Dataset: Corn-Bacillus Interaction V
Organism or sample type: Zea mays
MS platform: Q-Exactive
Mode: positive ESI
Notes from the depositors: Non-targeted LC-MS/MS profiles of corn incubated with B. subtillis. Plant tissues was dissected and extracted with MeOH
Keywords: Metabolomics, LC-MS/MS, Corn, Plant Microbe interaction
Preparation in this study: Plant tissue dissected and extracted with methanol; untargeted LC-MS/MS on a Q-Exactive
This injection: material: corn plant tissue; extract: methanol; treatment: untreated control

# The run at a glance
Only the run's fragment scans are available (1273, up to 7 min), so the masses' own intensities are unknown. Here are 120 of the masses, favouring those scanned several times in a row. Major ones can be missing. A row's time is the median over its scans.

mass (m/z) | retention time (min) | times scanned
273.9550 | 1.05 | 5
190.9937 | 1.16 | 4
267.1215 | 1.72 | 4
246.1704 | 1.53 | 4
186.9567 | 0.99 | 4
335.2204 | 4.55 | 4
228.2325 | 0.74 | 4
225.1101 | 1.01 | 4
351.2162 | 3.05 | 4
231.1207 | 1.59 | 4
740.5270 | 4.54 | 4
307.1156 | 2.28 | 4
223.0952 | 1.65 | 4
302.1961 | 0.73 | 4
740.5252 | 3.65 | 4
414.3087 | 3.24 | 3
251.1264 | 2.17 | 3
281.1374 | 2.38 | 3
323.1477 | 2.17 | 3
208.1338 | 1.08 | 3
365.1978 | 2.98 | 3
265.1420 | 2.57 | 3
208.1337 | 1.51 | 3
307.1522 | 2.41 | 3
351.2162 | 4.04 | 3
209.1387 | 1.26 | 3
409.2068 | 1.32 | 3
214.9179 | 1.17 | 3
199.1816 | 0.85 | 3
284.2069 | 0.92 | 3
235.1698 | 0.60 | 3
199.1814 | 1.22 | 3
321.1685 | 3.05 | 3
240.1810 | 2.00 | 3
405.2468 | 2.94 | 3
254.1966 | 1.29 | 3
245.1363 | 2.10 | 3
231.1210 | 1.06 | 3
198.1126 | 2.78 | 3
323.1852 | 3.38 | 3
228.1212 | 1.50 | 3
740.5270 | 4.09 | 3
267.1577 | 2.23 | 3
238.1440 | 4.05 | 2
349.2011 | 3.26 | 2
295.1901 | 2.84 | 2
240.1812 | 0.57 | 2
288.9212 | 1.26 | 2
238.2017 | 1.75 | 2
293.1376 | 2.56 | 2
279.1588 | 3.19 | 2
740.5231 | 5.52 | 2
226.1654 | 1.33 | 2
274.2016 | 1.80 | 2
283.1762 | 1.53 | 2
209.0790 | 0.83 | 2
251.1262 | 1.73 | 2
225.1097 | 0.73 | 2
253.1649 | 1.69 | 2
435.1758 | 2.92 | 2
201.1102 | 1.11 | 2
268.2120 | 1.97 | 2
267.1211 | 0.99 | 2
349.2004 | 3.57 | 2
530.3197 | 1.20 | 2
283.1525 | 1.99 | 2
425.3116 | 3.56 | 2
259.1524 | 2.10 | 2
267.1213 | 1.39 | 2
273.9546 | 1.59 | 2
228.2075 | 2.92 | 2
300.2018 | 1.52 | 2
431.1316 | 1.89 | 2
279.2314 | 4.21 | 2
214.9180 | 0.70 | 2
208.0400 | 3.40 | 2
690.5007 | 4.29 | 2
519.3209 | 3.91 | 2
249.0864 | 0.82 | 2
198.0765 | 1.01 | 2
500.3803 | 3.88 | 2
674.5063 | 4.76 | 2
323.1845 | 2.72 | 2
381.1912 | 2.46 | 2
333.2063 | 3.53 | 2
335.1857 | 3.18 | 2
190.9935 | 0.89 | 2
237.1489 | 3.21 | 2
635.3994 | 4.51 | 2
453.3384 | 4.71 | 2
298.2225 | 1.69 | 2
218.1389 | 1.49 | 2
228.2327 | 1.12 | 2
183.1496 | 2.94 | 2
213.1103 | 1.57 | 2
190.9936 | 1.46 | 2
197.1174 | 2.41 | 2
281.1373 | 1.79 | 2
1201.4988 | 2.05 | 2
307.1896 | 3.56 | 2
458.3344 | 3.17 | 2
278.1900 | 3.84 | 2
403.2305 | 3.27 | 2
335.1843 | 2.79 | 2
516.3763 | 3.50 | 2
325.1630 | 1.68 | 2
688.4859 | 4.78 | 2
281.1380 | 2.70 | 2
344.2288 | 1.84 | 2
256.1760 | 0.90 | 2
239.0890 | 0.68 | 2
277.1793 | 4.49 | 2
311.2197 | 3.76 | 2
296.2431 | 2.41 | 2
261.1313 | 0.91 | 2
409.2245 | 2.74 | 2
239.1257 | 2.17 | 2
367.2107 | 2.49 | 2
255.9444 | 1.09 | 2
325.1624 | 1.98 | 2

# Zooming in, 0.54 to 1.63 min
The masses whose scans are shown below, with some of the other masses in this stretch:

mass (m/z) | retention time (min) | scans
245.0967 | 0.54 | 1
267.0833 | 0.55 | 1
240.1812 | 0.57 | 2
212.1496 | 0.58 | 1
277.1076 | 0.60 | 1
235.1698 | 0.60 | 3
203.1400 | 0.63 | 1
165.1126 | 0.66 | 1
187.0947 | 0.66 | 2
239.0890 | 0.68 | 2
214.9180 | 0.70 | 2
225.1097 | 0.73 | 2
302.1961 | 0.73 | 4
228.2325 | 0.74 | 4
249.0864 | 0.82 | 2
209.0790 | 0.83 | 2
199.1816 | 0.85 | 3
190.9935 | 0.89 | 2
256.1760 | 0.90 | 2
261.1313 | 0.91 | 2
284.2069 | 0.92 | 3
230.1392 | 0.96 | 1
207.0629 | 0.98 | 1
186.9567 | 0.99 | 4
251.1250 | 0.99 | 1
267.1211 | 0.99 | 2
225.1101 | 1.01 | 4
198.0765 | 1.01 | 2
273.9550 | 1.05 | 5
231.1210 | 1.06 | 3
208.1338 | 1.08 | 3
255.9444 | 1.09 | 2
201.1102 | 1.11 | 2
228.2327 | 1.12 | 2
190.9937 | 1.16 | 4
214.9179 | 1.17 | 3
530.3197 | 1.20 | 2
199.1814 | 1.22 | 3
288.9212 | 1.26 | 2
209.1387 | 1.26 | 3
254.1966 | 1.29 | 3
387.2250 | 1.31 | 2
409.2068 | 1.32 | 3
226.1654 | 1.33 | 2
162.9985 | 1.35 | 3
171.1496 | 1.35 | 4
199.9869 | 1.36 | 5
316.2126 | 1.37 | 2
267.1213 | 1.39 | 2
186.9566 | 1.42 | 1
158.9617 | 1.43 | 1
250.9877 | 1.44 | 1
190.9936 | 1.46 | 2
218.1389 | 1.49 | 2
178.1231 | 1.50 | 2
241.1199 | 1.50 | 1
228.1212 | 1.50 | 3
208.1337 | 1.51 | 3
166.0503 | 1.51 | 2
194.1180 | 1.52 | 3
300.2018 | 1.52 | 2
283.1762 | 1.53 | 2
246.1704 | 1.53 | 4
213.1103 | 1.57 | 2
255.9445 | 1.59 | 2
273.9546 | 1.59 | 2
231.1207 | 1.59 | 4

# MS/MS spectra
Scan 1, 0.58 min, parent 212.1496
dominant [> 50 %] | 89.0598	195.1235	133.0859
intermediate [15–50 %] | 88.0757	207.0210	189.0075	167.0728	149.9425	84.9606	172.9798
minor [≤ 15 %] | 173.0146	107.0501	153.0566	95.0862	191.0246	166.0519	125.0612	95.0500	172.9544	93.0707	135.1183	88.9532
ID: Tentative composition C8H22NO5+. Confidence 0.86.
Peak formulas, by exact mass:
  88.0757 C4H10NO+
  89.0598 C4H9O2+
  93.0707 C7H9+
  95.0500 C6H7O+
  95.0862 C7H11+
  107.0501 C7H7O+
  133.0859 C6H13O3+
  195.1235 C8H19O5+ loss of NH3

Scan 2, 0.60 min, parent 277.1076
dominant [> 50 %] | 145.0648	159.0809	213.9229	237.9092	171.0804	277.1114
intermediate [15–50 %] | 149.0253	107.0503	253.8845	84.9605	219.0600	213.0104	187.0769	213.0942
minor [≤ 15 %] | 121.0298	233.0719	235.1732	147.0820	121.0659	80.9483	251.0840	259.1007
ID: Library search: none. No formula scored well. Precursor loses C5H8O4 to 145.0648. By mass alone: 121.0659 C8H9O+, 107.0503 C7H7O+.

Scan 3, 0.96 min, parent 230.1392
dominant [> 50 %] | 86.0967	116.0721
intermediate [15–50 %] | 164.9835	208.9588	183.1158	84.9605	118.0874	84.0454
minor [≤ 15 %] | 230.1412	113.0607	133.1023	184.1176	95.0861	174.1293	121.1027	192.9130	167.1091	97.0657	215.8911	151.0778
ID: Tentative composition C11H20NO4+. Another ion of the same compound would help confirm this.

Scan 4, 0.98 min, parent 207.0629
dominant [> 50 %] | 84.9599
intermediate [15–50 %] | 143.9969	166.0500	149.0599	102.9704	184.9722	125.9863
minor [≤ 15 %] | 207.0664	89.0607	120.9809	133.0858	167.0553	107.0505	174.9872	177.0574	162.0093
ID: Reads as calcium adduct ion (CaC5H15N2O4+). Confidence 0.87.

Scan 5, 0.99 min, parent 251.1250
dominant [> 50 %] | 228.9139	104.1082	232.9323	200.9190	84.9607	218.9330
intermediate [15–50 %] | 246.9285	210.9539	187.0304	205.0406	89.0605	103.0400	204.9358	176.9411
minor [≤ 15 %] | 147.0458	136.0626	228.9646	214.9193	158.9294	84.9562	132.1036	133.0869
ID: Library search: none. No formula scored well. By mass alone: 104.1082 C5H14NO+, 89.0605 C4H9O2+.

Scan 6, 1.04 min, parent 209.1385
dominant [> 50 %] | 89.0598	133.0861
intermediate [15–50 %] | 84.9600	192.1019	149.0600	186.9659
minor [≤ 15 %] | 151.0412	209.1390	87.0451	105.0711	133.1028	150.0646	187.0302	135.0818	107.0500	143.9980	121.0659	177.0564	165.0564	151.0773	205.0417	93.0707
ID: C9H21O5+; most likely C9H20O5 as [M+H]+. No structure assigned. Confidence 0.97.
Peak formulas, by exact mass:
  87.0451 C4H7O2+
  89.0598 C4H9O2+ loss of C5H12O3
  93.0707 C7H9+
  105.0711 C8H9+
  107.0500 C7H7O+
  121.0659 C8H9O+
  133.0861 C6H13O3+ loss of C3H8O2
  209.1390 C9H21O5+ precursor
Chance of each structure for C9H20O5 [M+H]+:
  COCCOCCOCCOCCO 0.25
  none of these 0.75

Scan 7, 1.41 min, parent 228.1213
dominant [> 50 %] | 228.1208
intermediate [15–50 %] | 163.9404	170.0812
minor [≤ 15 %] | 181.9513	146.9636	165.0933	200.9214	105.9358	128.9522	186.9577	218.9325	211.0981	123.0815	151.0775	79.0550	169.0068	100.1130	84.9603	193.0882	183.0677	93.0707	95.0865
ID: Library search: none. No formula scored well. By mass alone: 100.1130 C6H14N+.

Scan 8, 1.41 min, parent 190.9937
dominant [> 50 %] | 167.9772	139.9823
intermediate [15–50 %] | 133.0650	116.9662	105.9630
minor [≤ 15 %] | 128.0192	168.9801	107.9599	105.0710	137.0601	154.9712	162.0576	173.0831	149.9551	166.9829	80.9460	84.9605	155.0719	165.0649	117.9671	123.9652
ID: Reads as inorganic or metal-containing ion. Confidence 0.80.

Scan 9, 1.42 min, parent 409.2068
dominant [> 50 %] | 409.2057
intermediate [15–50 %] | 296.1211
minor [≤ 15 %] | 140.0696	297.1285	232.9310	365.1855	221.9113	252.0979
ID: Tentative composition C17H30N4NaO6+. Confidence 0.83.
Peak formulas, by exact mass:
  140.0696 C7H10NO2+
  296.1211 C11H19N3NaO5+ loss of C6H11NO
  409.2057 C17H30N4NaO6+ precursor

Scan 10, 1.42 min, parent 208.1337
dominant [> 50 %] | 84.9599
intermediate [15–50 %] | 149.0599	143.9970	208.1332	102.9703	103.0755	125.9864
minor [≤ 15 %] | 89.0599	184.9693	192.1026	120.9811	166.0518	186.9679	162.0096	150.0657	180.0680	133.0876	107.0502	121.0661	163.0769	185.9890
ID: Tentative composition C12H18NO2+. Much of the strong signal is not assigned to this ion.

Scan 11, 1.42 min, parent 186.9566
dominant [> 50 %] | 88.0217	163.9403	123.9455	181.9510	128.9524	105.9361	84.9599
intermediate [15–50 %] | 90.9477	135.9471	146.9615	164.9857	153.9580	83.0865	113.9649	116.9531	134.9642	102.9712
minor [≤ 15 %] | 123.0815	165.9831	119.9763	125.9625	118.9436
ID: Reads as inorganic or metal-containing ion. Confidence 0.80.

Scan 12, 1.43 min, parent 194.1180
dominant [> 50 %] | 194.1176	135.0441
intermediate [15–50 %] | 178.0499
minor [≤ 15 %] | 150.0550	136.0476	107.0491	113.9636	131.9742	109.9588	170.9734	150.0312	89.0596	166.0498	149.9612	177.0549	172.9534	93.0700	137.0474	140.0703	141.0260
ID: C11H16NO2+; most likely C11H15NO2 as [M+H]+. No structure assigned. Confidence 0.72.
Peak formulas, by exact mass:
  107.0491 C7H7O+ loss of C4H9NO
  135.0441 C8H7O2+ loss of C3H9N
  150.0550 C8H8NO2+ loss of C3H8
  194.1176 C11H16NO2+ precursor

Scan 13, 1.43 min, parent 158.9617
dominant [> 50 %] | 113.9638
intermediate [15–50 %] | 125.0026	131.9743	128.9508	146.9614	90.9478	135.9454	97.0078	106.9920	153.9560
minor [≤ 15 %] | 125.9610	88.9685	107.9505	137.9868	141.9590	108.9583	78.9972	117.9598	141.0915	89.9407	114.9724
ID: Reads as salt cluster ion. Confidence 0.80.

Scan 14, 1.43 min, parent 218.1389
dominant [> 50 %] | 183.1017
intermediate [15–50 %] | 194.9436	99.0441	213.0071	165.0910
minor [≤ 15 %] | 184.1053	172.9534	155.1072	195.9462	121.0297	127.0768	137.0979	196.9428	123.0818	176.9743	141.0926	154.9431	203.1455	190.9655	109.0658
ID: C10H20NO4+; most likely C10H16O4 as [M+NH4]+. No structure assigned. This scan alone may not settle the call. Confidence 0.93.
Peak formulas, by exact mass:
  99.0441 C5H7O2+ loss of C5H13NO2
  123.0818 C8H11O+
  155.1072 C9H15O2+ loss of CH5NO2
  165.0910 C10H13O2+ loss of 2 H2O + NH3
  183.1017 C10H15O3+ loss of H2O + NH3

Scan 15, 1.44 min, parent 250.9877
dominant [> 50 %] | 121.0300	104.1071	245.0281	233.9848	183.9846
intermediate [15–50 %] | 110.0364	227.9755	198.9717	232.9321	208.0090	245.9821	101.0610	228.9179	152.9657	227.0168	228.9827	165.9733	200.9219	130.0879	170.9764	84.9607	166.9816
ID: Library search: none. No formula scored well.

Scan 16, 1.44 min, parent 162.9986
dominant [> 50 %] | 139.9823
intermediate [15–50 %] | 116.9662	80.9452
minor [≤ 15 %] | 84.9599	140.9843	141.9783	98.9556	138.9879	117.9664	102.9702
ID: Reads as inorganic or metal-containing ion. Confidence 0.80.

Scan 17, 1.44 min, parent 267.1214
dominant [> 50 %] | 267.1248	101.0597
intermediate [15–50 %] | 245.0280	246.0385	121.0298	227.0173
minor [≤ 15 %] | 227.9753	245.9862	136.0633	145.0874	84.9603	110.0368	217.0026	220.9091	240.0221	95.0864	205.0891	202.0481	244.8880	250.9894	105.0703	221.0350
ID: Tentative composition C14H19O5+. This spectrum alone may not be enough to confirm it.

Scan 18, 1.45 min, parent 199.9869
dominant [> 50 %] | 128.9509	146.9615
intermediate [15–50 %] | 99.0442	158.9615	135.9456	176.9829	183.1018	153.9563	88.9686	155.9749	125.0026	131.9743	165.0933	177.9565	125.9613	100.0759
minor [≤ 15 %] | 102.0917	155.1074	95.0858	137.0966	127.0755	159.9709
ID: Reads as iron adduct ion (FeC5H8N2O3+). This scan alone may not settle the call. Confidence 0.90.

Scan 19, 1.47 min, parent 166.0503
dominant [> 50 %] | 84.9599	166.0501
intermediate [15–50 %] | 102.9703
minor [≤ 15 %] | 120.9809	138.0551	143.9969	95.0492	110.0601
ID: Reads as calcium adduct ion (CaC2H12N3O3+). Confidence 0.59.

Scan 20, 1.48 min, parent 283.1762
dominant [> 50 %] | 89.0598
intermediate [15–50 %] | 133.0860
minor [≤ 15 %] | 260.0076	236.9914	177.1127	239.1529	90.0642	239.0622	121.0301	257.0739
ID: [M+H]+ of Hexaethylene glycol (C12H26O7); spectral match. OCCOCCOCCOCCOCCOCCO. Compound class: Organooxygen compounds.
Peak formulas, by exact mass:
  89.0598 C4H9O2+ (*CCOCCO)
  133.0860 C6H13O3+ (*CCOCCOCCO)
  177.1127 C8H17O4+ (*CCOCCOCCOCCO)

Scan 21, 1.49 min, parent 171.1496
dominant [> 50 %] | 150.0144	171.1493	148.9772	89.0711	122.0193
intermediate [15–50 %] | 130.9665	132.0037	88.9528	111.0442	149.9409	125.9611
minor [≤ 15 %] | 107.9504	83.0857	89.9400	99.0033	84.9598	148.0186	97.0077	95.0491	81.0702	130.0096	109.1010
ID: Tentative composition C9H19N2O+. Possibly formed in the source. Much of the strong signal is not assigned to this ion.

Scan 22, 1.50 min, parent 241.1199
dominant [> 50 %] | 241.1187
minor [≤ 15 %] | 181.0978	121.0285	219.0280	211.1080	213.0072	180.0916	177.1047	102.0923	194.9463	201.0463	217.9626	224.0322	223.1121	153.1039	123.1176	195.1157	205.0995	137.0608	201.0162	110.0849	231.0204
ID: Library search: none. No formula scored well. Precursor loses CH2O to 211.1080, CH2O2 to 195.1157, C2H4O2 to 181.0978, CH2O2 + H2O to 177.1047. By mass alone: 123.1176 C9H15+, 102.0923 C5H12NO+.

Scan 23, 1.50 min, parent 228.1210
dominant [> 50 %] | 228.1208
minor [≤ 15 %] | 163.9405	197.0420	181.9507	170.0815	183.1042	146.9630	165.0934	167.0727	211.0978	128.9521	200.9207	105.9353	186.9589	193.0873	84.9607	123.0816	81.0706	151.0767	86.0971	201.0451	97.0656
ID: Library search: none. No formula scored well. By mass alone: 86.0971 C5H12N+.

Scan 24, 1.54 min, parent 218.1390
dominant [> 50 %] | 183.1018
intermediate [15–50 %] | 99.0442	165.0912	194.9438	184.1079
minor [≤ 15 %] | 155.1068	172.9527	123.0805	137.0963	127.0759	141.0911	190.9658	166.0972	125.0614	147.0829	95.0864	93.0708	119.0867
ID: C10H20NO4+; most likely C10H16O4 as [M+NH4]+. No structure assigned. Confidence 0.98.
Peak formulas, by exact mass:
  99.0442 C5H7O2+ loss of C5H13NO2
  123.0805 C8H11O+
  127.0759 C7H11O2+ loss of C3H9NO2
  137.0963 C9H13O+
  141.0911 C8H13O2+ loss of C2H7NO2
  155.1068 C9H15O2+ loss of CH5NO2
  165.0912 C10H13O2+ loss of 2 H2O + NH3
  183.1018 C10H15O3+ loss of H2O + NH3
Chance of each structure for C10H16O4 [M+NH4]+:
  6,9-dioxo-decanoic acid, CC(=O)CCC(=O)CCCCC(=O)O 0.18
  none of these 0.82

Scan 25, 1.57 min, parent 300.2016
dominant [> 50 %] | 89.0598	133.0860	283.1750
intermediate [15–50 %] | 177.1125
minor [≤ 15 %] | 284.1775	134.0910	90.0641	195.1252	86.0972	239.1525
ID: Appears at about the same time as scan 20, and the two masses fit one molecule, C12H26O7, as [M+H]+ there and [M+NH4]+ here. [M+NH4]+ of C12H26O7: Hexaethylene glycol, OCCOCCOCCOCCOCCOCCO. Confidence 0.94. Class: Organooxygen compounds.
Peak formulas, by exact mass:
  89.0598 C4H9O2+ (*CCOCCO)
  133.0860 C6H13O3+ (*CCOCCOCCO)
  283.1750 C12H27O7+ loss of NH3
Chance of each structure for C12H26O7 [M+NH4]+:
  Hexaethylene glycol, OCCOCCOCCOCCOCCOCCO 0.94
  none of these 0.06

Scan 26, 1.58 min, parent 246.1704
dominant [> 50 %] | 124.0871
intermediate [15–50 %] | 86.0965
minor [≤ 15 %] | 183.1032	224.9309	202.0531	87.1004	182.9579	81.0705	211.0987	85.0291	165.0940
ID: Tentative composition C12H24NO4+. This spectrum alone may not be enough to confirm it. Confidence 0.70.
Peak formulas, by exact mass:
  86.0965 C5H12N+ loss of C7H12O4
  183.1032 C10H15O3+

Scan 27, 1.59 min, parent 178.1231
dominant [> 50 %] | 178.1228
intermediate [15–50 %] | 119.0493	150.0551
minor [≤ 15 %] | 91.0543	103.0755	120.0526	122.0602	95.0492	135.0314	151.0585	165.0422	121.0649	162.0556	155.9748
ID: Ion formula C11H16NO+; adduct and structure open. Confidence 0.96.
Peak formulas, by exact mass:
  91.0543 C7H7+ loss of C4H9NO
  95.0492 C6H7O+ loss of C5H9N
  119.0493 C8H7O+ loss of C3H9N
  122.0602 C7H8NO+ loss of C4H8
  178.1228 C11H16NO+ precursor

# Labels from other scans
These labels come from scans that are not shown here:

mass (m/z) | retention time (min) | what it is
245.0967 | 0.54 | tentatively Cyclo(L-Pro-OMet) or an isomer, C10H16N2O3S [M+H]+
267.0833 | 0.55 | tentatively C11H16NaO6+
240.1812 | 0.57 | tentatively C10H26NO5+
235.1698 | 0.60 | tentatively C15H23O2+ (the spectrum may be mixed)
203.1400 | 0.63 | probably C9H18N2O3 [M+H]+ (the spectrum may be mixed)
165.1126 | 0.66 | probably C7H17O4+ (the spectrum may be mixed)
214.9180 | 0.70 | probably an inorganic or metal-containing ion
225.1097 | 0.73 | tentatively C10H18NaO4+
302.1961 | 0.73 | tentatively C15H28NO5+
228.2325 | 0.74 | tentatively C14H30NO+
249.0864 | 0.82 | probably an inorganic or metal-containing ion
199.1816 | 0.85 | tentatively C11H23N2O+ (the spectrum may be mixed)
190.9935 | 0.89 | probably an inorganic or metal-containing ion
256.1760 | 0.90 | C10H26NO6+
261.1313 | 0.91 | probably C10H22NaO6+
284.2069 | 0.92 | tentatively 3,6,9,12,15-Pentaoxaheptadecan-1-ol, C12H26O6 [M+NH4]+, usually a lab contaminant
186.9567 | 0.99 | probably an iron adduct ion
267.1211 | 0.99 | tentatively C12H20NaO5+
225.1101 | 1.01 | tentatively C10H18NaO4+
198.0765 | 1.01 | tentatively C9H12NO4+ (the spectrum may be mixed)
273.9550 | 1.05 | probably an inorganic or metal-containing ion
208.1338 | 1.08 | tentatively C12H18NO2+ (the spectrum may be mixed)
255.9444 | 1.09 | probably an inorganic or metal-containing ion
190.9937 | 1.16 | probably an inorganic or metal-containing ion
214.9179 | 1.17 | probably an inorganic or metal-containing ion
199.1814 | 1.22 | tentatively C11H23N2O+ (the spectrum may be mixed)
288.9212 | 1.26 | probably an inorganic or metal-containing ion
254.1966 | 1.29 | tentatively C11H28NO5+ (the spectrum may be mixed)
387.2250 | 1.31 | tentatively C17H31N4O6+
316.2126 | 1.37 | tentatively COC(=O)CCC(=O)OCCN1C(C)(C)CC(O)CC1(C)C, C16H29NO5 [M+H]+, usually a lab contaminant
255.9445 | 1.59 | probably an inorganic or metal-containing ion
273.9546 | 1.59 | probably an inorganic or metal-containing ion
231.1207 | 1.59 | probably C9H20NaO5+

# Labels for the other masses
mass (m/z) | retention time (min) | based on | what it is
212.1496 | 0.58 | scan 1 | tentatively C8H22NO5+
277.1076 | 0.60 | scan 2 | unassigned
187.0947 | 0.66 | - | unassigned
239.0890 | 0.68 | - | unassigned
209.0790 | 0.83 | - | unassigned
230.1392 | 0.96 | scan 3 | tentatively C11H20NO4+
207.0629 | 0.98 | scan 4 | probably a calcium adduct ion
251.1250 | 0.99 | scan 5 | unassigned
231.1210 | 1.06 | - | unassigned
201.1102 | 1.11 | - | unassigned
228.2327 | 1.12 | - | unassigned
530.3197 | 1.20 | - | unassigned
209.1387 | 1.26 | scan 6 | probably C9H20O5 [M+H]+
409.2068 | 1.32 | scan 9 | tentatively C17H30N4NaO6+
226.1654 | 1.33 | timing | probably [M+NH4]+ of the molecule that gives 209.1387 (C9H20O5)
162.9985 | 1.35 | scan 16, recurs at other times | probably an inorganic or metal-containing ion (perhaps background, or a peak's tail)
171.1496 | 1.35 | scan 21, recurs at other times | tentatively C9H19N2O+ (the spectrum may be mixed) (perhaps background, or a peak's tail)
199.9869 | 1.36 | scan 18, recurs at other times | probably an iron adduct ion (perhaps background, or a peak's tail)
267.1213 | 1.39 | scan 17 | tentatively C14H19O5+
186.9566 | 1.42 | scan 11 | probably an inorganic or metal-containing ion
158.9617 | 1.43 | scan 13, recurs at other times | probably a salt cluster ion (perhaps background, or a peak's tail)
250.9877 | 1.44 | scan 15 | unassigned
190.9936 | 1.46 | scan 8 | probably an inorganic or metal-containing ion
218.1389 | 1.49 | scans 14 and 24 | probably C10H16O4 [M+NH4]+
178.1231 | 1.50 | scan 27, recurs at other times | C11H16NO+ (perhaps background, or a peak's tail)
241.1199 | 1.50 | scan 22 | unassigned
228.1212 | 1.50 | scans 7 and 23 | unassigned
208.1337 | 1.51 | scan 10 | tentatively C12H18NO2+ (the spectrum may be mixed)
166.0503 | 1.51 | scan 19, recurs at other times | probably a calcium adduct ion (perhaps background, or a peak's tail)
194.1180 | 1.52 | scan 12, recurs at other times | probably C11H15NO2 [M+H]+ (perhaps background, or a peak's tail)
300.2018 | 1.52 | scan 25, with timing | probably [M+NH4]+ of the molecule that gives 283.1762 (putatively Hexaethylene glycol), usually a lab contaminant
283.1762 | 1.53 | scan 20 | putatively Hexaethylene glycol, C12H26O7 [M+H]+, usually a lab contaminant
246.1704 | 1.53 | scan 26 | tentatively C12H24NO4+
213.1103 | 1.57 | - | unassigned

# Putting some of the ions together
- At 1.26 min, 2 masses probably come from one molecule, C9H20O5: 209.1387 [M+H]+ and 226.1654 [M+NH4]+.
- At 1.53 min, 2 masses probably come from one molecule, putatively Hexaethylene glycol (C12H26O7), usually a lab contaminant: 283.1762 [M+H]+ and 300.2018 [M+NH4]+.